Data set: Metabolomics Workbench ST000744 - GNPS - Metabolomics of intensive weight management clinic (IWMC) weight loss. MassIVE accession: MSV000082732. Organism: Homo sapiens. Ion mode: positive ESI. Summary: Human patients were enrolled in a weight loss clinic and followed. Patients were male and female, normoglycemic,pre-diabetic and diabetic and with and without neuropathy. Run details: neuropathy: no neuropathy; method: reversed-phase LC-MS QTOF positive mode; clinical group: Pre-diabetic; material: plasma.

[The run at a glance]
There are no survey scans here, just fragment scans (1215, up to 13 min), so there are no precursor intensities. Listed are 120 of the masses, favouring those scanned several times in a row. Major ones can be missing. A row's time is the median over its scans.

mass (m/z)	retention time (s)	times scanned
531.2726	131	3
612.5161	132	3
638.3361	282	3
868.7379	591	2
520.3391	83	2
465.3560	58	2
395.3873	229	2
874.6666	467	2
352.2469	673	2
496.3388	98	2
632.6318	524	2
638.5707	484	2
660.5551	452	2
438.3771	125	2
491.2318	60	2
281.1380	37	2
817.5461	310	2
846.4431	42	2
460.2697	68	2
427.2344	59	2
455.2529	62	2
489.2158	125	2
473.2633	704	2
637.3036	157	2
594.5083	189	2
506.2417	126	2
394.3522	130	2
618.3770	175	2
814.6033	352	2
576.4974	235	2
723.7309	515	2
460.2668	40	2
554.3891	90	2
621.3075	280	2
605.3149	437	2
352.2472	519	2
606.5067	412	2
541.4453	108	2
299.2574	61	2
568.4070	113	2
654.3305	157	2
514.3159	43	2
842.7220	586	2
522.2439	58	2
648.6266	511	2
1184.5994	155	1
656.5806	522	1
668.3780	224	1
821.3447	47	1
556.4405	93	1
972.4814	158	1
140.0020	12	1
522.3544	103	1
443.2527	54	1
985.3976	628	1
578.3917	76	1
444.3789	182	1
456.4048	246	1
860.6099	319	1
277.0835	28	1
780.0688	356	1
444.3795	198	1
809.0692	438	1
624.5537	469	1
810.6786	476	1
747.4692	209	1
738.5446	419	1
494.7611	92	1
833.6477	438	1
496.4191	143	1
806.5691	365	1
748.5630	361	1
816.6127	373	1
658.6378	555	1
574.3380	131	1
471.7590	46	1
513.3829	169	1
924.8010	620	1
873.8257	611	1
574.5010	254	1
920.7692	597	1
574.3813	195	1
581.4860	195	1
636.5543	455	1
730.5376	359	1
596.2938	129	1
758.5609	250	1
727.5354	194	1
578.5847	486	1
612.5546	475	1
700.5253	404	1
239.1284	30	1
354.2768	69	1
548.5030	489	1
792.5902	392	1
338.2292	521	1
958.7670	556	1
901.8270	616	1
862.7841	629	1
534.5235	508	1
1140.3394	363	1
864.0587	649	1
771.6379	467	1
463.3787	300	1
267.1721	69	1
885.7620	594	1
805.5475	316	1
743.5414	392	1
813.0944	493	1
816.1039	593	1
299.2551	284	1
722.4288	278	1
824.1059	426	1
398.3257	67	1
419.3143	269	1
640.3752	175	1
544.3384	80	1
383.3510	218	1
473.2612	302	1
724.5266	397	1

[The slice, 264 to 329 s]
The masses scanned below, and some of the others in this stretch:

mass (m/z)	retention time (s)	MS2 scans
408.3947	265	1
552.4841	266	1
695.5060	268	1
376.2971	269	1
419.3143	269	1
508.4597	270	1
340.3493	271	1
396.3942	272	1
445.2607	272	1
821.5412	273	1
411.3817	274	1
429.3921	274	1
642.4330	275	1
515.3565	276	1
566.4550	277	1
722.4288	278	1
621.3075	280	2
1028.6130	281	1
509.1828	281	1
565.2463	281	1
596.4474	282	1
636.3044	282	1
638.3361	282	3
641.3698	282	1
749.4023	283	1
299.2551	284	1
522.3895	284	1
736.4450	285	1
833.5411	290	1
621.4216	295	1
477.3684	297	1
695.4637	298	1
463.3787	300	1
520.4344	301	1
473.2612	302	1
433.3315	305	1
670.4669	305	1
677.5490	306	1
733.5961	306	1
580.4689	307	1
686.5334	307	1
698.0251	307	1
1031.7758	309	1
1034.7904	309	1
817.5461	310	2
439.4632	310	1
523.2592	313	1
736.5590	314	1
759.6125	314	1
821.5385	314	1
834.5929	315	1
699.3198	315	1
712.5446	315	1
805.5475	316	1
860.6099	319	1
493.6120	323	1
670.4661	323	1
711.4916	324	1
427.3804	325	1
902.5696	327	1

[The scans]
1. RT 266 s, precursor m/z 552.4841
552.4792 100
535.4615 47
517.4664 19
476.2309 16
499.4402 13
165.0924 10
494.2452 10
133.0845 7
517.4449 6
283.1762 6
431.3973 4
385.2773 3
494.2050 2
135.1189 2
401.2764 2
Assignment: Ion formula C30H66NO7+; adduct and structure open. A better scan would help confirm this.

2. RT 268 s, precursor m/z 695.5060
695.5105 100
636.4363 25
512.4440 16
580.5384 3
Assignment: [M+Na]+ of SM 32:2;O2, C37H73N2O6P.
Peak formulas, by exact mass:
- 695.5105 = C37H73N2NaO6P+ precursor
- 636.4363 = C34H64NNaO6P+ (C3H9N lost)

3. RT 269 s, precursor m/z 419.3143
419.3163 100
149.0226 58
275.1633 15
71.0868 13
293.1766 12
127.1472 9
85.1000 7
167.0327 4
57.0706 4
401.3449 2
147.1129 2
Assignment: Ion C26H43O4+, likely [M+H]+ of C26H42O4; structure open. A better scan would help confirm this.
Peak formulas, by exact mass:
- 419.3163 = C26H43O4+ precursor
- 275.1633 = C17H23O3+
- 149.0226 = C8H5O3+
- 127.1472 = C9H19+
- 57.0706 = C4H9+
Ranked candidates for C26H42O4 [M+H]+:
- Diisononyl phthalate, CC(C)CCCCCCOC(=O)c1ccccc1C(=O)OCCCCCCC(C)C: 6%
- Bis(3,5,5-trimethylhexyl) phthalate, CC(CCOC(=O)c1ccccc1C(=O)OCCC(C)CC(C)(C)C)CC(C)(C)C: 4%
- bis(4,6-dimethylheptyl) benzene-1,2-dicarboxylate, CC(C)CC(C)CCCOC(=O)c1ccccc1C(=O)OCCCC(C)CC(C)C: 4%
- bis(4,5-dimethylheptyl) benzene-1,2-dicarboxylate, CCC(C)C(C)CCCOC(=O)c1ccccc1C(=O)OCCCC(C)C(C)CC: 3%
- something else: 83%

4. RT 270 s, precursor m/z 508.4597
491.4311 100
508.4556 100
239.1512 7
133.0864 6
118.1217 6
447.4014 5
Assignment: [M+NH4]+ of C28H58O6; a weak lead is 2-[2-[2-[2-(2-octadecoxyethoxy)ethoxy]ethoxy]ethoxy]ethanol, CCCCCCCCCCCCCCCCCCOCCOCCOCCOCCOCCO or something close to it.
Peak formulas, by exact mass:
- 508.4556 = C28H62NO6+ precursor
- 491.4311 = C28H59O6+ (NH3 lost)

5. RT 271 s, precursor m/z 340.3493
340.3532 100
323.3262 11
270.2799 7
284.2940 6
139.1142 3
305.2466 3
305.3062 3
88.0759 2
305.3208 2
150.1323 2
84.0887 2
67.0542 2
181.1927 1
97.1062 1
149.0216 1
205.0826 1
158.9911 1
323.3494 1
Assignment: Low-mass fragments fit 88.0759 C4H10NO+, 67.0542 C5H7+. No confident formula. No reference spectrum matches.

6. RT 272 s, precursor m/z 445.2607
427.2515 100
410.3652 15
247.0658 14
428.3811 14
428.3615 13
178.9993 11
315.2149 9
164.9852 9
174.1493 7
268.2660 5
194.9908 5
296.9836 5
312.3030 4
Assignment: Neutral losses: H2O to 427.2515. Low-mass fragments fit 174.1493 C9H20NO2+. No confident formula. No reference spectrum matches.

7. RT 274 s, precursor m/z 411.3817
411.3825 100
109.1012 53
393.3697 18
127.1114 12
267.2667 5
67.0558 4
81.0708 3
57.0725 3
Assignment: Ion formula probably C26H51O3+. A better scan would help confirm this.
Peak formulas, by exact mass:
- 411.3825 = C26H51O3+ precursor
- 267.2667 = C18H35O+
- 127.1114 = C8H15O+
- 109.1012 = C8H13+
- 81.0708 = C6H9+

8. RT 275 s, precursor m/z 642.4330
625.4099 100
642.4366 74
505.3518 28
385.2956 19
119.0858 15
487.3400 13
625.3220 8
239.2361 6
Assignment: Neutral losses: NH3 to 625.4099. Formula candidates: C38H60NO7+, score 0.55. If C38H60NO7+: assigned ions: 625.4099 C38H57O7+, 505.3518 C30H49O6+, 487.3400 C30H47O5+, 385.2956 C22H41O5+, 239.2361 C16H31O+, 119.0858 C9H11+. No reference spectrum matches.

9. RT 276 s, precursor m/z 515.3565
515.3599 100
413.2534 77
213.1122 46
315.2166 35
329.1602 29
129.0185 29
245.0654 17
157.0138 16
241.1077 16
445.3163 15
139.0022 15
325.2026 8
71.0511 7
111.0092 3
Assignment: [M+H]+ of Butyryl trihexyl citrate (C28H50O8); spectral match. CCCCCCOC(=O)CC(CC(=O)OCCCCCC)(OC(=O)CCC)C(=O)OCCCCCC.
Peak formulas, by exact mass:
- 515.3599 = C28H51O8+ precursor
- 445.3163 = C24H45O7+ (*OC(CC(=O)OCCCCCC)(CC(=O)OCCCCCC)C(=O)OCCCCCC)
- 413.2534 = C22H37O7+
- 329.1602 = C16H25O7+
- 325.2026 = C18H29O5+
- 315.2166 = C17H31O5+
- 245.0654 = C10H13O7+
- 241.1077 = C12H17O5+
- 213.1122 = C11H17O4+
- 157.0138 = C6H5O5+
- 129.0185 = C5H5O4+

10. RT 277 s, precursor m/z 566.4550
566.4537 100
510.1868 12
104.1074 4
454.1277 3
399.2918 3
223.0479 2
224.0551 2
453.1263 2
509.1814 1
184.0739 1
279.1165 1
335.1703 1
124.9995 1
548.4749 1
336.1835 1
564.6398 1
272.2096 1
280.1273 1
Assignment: Ion formula probably C30H65NO6P+.

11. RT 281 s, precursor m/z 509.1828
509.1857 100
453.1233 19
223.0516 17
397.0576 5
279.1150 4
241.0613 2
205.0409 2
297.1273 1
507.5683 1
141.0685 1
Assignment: Likely metal adduct ion.

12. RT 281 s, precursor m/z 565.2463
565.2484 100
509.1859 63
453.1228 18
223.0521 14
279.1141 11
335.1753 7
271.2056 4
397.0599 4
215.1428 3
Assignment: Ion formula probably C29H43O7P2+.
Peak formulas, by exact mass:
- 565.2484 = C29H43O7P2+ precursor
- 509.1859 = C25H35O7P2+ (C4H8 lost)
- 453.1228 = C21H27O7P2+
- 397.0599 = C17H19O7P2+
- 279.1141 = C15H20O3P+
- 271.2056 = C19H27O+
- 223.0521 = C11H12O3P+
- 215.1428 = C15H19O+

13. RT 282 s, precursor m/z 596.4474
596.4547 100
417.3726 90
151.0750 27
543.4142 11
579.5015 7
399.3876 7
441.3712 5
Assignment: Ion C34H62NO7+, likely [M+NH4]+ of C34H58O7; structure open.
Peak formulas, by exact mass:
- 596.4547 = C34H62NO7+ precursor
- 417.3726 = C28H49O2+
- 151.0750 = C9H11O2+
Ranked candidates for C34H58O7 [M+NH4]+:
- Cc1c(OC2OC(CO)C(O)C(O)C2O)cc2c(c1C)OC(C)(CCCC(C)CCCC(C)CCCC(C)C)CC2 (in silico): 8%
- Cc1c(C)c2c(c(C3OC(CO)C(O)C(O)C3O)c1O)CCC(C)(CCCC(C)CCCC(C)CCCC(C)C)O2: 5%
- something else: 87%

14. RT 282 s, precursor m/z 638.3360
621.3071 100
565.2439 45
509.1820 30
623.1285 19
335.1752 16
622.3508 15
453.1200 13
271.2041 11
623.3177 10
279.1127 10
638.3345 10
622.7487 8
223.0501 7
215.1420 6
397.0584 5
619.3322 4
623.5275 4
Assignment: Ion formula probably C33H54NO7P2+.
Peak formulas, by exact mass:
- 638.3345 = C33H54NO7P2+ precursor
- 621.3071 = C33H51O7P2+ (NH3 lost)
- 509.1820 = C25H35O7P2+
- 453.1200 = C21H27O7P2+
- 397.0584 = C17H19O7P2+
- 271.2041 = C19H27O+
- 223.0501 = C4H17O6P2+
- 215.1420 = C15H19O+
Ranked candidates for C33H50O7P2 [M+NH4]+:
- CC(C)(C)c1ccc(OP2OCC3(CO2)COP(=O)(Oc2ccc(C(C)(C)C)cc2C(C)(C)C)OC3)c(C(C)(C)C)c1: 39%
- something else: 61%

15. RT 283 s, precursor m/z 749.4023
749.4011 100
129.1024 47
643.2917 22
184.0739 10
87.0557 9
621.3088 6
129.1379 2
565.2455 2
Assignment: Low-mass fragments fit 129.1379 C7H17N2+, 129.1024 C6H13N2O+, 87.0557 C3H7N2O+. No confident formula. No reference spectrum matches.

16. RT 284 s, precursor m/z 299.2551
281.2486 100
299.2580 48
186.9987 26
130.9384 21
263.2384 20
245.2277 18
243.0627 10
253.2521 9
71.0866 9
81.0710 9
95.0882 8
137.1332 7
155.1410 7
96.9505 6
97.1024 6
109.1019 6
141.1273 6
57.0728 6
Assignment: Ion C18H35O3+, likely [M+H]+ of C18H34O3; structure open.
Peak formulas, by exact mass:
- 299.2580 = C18H35O3+ precursor
- 281.2486 = C18H33O2+ (H2O lost)
- 263.2384 = C18H31O+ (2 H2O lost)
- 253.2521 = C17H33O+ (CH2O2 lost)
- 245.2277 = C18H29+ (3 H2O lost)
- 141.1273 = C9H17O+
- 137.1332 = C10H17+
- 109.1019 = C8H13+
Ranked candidates for C18H34O3 [M+H]+:
- 10-Oxooctadecanoic acid, CCCCCCCCC(=O)CCCCCCCCC(=O)O: 16%
- FA 18:1+1O, CCCCCCCCC1OC1CCCCCCCC(=O)O: 7%
- 9-Oxooctadecanoic acid, CCCCCCCCCC(=O)CCCCCCCC(=O)O: 4%
- 8-oxo-octadecanoic acid, CCCCCCCCCCC(=O)CCCCCCC(=O)O: 4%
- something else: 69%

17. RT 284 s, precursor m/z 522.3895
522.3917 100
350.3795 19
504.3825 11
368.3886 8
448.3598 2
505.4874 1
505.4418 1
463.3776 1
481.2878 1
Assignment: Tentatively the lipid LPE O-22:1 (C27H56NO6P, [M+H]+).
Peak formulas, by exact mass:
- 522.3917 = C27H57NO6P+ precursor
- 504.3825 = C27H55NO5P+ (H2O lost)
- 368.3886 = C24H50NO+
- 350.3795 = C24H48N+

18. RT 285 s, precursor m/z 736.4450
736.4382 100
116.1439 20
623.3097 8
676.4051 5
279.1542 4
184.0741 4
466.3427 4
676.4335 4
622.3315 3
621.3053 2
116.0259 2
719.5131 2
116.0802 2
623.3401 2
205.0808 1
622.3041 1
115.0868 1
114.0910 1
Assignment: Low-mass fragments fit 116.1439 C7H18N+, 115.0868 C5H11N2O+. No confident formula. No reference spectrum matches.

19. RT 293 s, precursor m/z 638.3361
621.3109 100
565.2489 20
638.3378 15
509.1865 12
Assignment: Ion formula probably C33H54NO7P2+.
Peak formulas, by exact mass:
- 638.3378 = C33H54NO7P2+ precursor
- 621.3109 = C33H51O7P2+ (NH3 lost)
- 565.2489 = C29H43O7P2+ (C4H11N lost)
- 509.1865 = C25H35O7P2+
Ranked candidates for C33H50O7P2 [M+NH4]+:
- CC(C)(C)c1ccc(OP2OCC3(CO2)COP(=O)(Oc2ccc(C(C)(C)C)cc2C(C)(C)C)OC3)c(C(C)(C)C)c1: 39%
- something else: 61%

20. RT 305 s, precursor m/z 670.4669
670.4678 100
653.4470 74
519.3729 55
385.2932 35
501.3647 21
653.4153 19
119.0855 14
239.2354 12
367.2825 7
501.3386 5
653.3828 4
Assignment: Ion formula probably C40H64NO7+.
Peak formulas, by exact mass:
- 670.4678 = C40H64NO7+ precursor
- 519.3729 = C34H49NO3+•
- 385.2932 = C22H41O5+
- 367.2825 = C22H39O4+
- 239.2354 = C16H31O+
- 119.0855 = C9H11+

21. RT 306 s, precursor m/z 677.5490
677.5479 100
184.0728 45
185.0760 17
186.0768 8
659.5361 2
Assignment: Tentatively the lipid SM 32:1;O2 (C37H75N2O6P, [M+H]+). The selected precursor is its M+2 isotope peak.

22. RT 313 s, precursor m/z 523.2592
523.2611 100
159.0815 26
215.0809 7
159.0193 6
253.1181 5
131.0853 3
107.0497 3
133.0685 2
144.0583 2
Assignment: Low-mass fragments fit 131.0853 C10H11+, 107.0497 C7H7O+. No confident formula. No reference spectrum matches.

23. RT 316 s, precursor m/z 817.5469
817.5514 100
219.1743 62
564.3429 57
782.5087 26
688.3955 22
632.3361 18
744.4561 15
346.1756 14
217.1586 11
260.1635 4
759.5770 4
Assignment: Ion C48H73N4O7+, likely [M+NH4]+ of C48H69N3O7; structure open.
Peak formulas, by exact mass:
- 817.5514 = C48H73N4O7+ precursor
- 782.5087 = C48H68N3O6+ (H2O + NH3 lost)
- 744.4561 = C44H62N3O7+ (C4H11N lost)
- 688.3955 = C40H54N3O7+
- 632.3361 = C36H46N3O7+
- 564.3429 = C33H46N3O5+
- 346.1756 = C18H24N3O4+
- 260.1635 = C16H22NO2+
- 219.1743 = C15H23O+
- 217.1586 = C15H21O+
Ranked candidates for C48H69N3O7 [M+NH4]+:
- CC(C)(C)c1cc(Cn2c(=O)n(Cc3cc(C(C)(C)C)c(O)c(C(C)(C)C)c3)c(=O)n(C(O)c3cc(C(C)(C)C)c(O)c(C(C)(C)C)c3)c2=O)cc(C(C)(C)C)c1O (in silico): 12%
- CC(C)(C)c1cc(Cn2c(=O)n(Cc3cc(C(C)(C)C)c(O)c(C(C)(C)C)c3)c(=O)n(Cc3cc(C(C)(C)C)c(O)c(C(C)(C)CO)c3)c2=O)cc(C(C)(C)C)c1O (in silico): 4%
- something else: 84%

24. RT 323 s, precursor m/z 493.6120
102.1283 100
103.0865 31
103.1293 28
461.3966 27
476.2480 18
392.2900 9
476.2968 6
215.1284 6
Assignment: Low-mass fragments fit 103.0865 C4H11N2O+, 102.1283 C6H16N+. No confident formula. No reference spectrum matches.

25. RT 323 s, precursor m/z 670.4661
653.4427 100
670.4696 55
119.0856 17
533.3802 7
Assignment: Ion C40H64NO7+, likely [M+NH4]+ of C40H60O7; structure open.
Peak formulas, by exact mass:
- 670.4696 = C40H64NO7+ precursor
- 653.4427 = C40H61O7+ (NH3 lost)
- 119.0856 = C9H11+

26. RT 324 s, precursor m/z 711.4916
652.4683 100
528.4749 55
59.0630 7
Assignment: Ion formula probably C42H67N2O7+. This ion alone may not settle the call.
Peak formulas, by exact mass:
- 652.4683 = C41H64O6+•

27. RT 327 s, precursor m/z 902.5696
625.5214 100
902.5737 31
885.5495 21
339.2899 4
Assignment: Ion formula C47H85NO13P+; adduct and structure open.
Peak formulas, by exact mass:
- 902.5737 = C47H85NO13P+ precursor
- 885.5495 = C47H82O13P+ (NH3 lost)
- 339.2899 = C21H39O3+

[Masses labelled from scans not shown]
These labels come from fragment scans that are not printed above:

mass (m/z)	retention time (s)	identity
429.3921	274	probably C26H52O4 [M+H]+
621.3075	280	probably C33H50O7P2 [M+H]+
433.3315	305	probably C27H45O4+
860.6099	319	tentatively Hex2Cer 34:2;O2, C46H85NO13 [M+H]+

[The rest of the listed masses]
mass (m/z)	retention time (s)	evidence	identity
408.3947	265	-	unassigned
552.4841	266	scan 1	probably C30H66NO7+
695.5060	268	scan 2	SM 32:2;O2, C37H73N2O6P [M+Na]+
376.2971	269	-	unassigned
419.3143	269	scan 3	probably C26H42O4 [M+H]+
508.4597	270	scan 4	tentatively 2-[2-[2-[2-(2-octadecoxyethoxy)ethoxy]ethoxy]ethoxy]ethanol or an isomer, C28H58O6 [M+NH4]+, usually a lab contaminant
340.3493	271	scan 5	unassigned
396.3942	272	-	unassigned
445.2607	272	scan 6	unassigned
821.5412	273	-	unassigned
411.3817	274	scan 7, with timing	probably [M+H-H2O]+ of the molecule that gives 429.3921 (C26H52O4)
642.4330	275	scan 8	unassigned
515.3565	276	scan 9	putatively Butyryl trihexyl citrate, C28H50O8 [M+H]+, usually a lab contaminant
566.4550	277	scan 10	tentatively C30H65NO6P+
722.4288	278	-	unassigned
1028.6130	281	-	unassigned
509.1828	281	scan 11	probably a metal adduct ion
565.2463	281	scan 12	tentatively C29H43O7P2+
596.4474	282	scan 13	probably C34H58O7 [M+NH4]+
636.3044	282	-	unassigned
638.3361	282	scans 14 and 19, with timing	probably [M+NH4]+ of the molecule that gives 621.3075 (C33H50O7P2)
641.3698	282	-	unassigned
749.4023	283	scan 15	unassigned
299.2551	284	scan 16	probably C18H34O3 [M+H]+
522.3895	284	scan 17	tentatively LPE O-22:1, C27H56NO6P [M+H]+
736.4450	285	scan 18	unassigned
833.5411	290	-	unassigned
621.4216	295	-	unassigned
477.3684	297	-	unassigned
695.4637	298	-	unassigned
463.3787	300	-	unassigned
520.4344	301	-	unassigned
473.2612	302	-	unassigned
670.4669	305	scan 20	tentatively C40H64NO7+
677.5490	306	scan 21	perhaps an isotope peak of C37H76N2O6P+
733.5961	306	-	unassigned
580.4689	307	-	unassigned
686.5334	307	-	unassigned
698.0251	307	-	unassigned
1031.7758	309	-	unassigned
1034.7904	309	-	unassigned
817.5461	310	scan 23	probably C48H69N3O7 [M+NH4]+
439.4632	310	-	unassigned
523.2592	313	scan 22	unassigned
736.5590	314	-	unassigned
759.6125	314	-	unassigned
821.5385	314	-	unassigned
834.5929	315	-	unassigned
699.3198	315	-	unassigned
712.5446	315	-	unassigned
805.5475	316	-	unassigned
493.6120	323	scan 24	unassigned
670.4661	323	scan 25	probably C40H60O7 [M+NH4]+
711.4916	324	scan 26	tentatively C42H67N2O7+
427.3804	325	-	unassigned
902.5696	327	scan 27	C47H85NO13P+

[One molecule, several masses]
- At 274 s, 2 masses probably come from one molecule, C26H52O4: 429.3921 [M+H]+ and 411.3817 [M+H-H2O]+.
- At 280 s, 2 masses probably come from one molecule, C33H50O7P2: 621.3075 [M+H]+ and 638.3361 [M+NH4]+.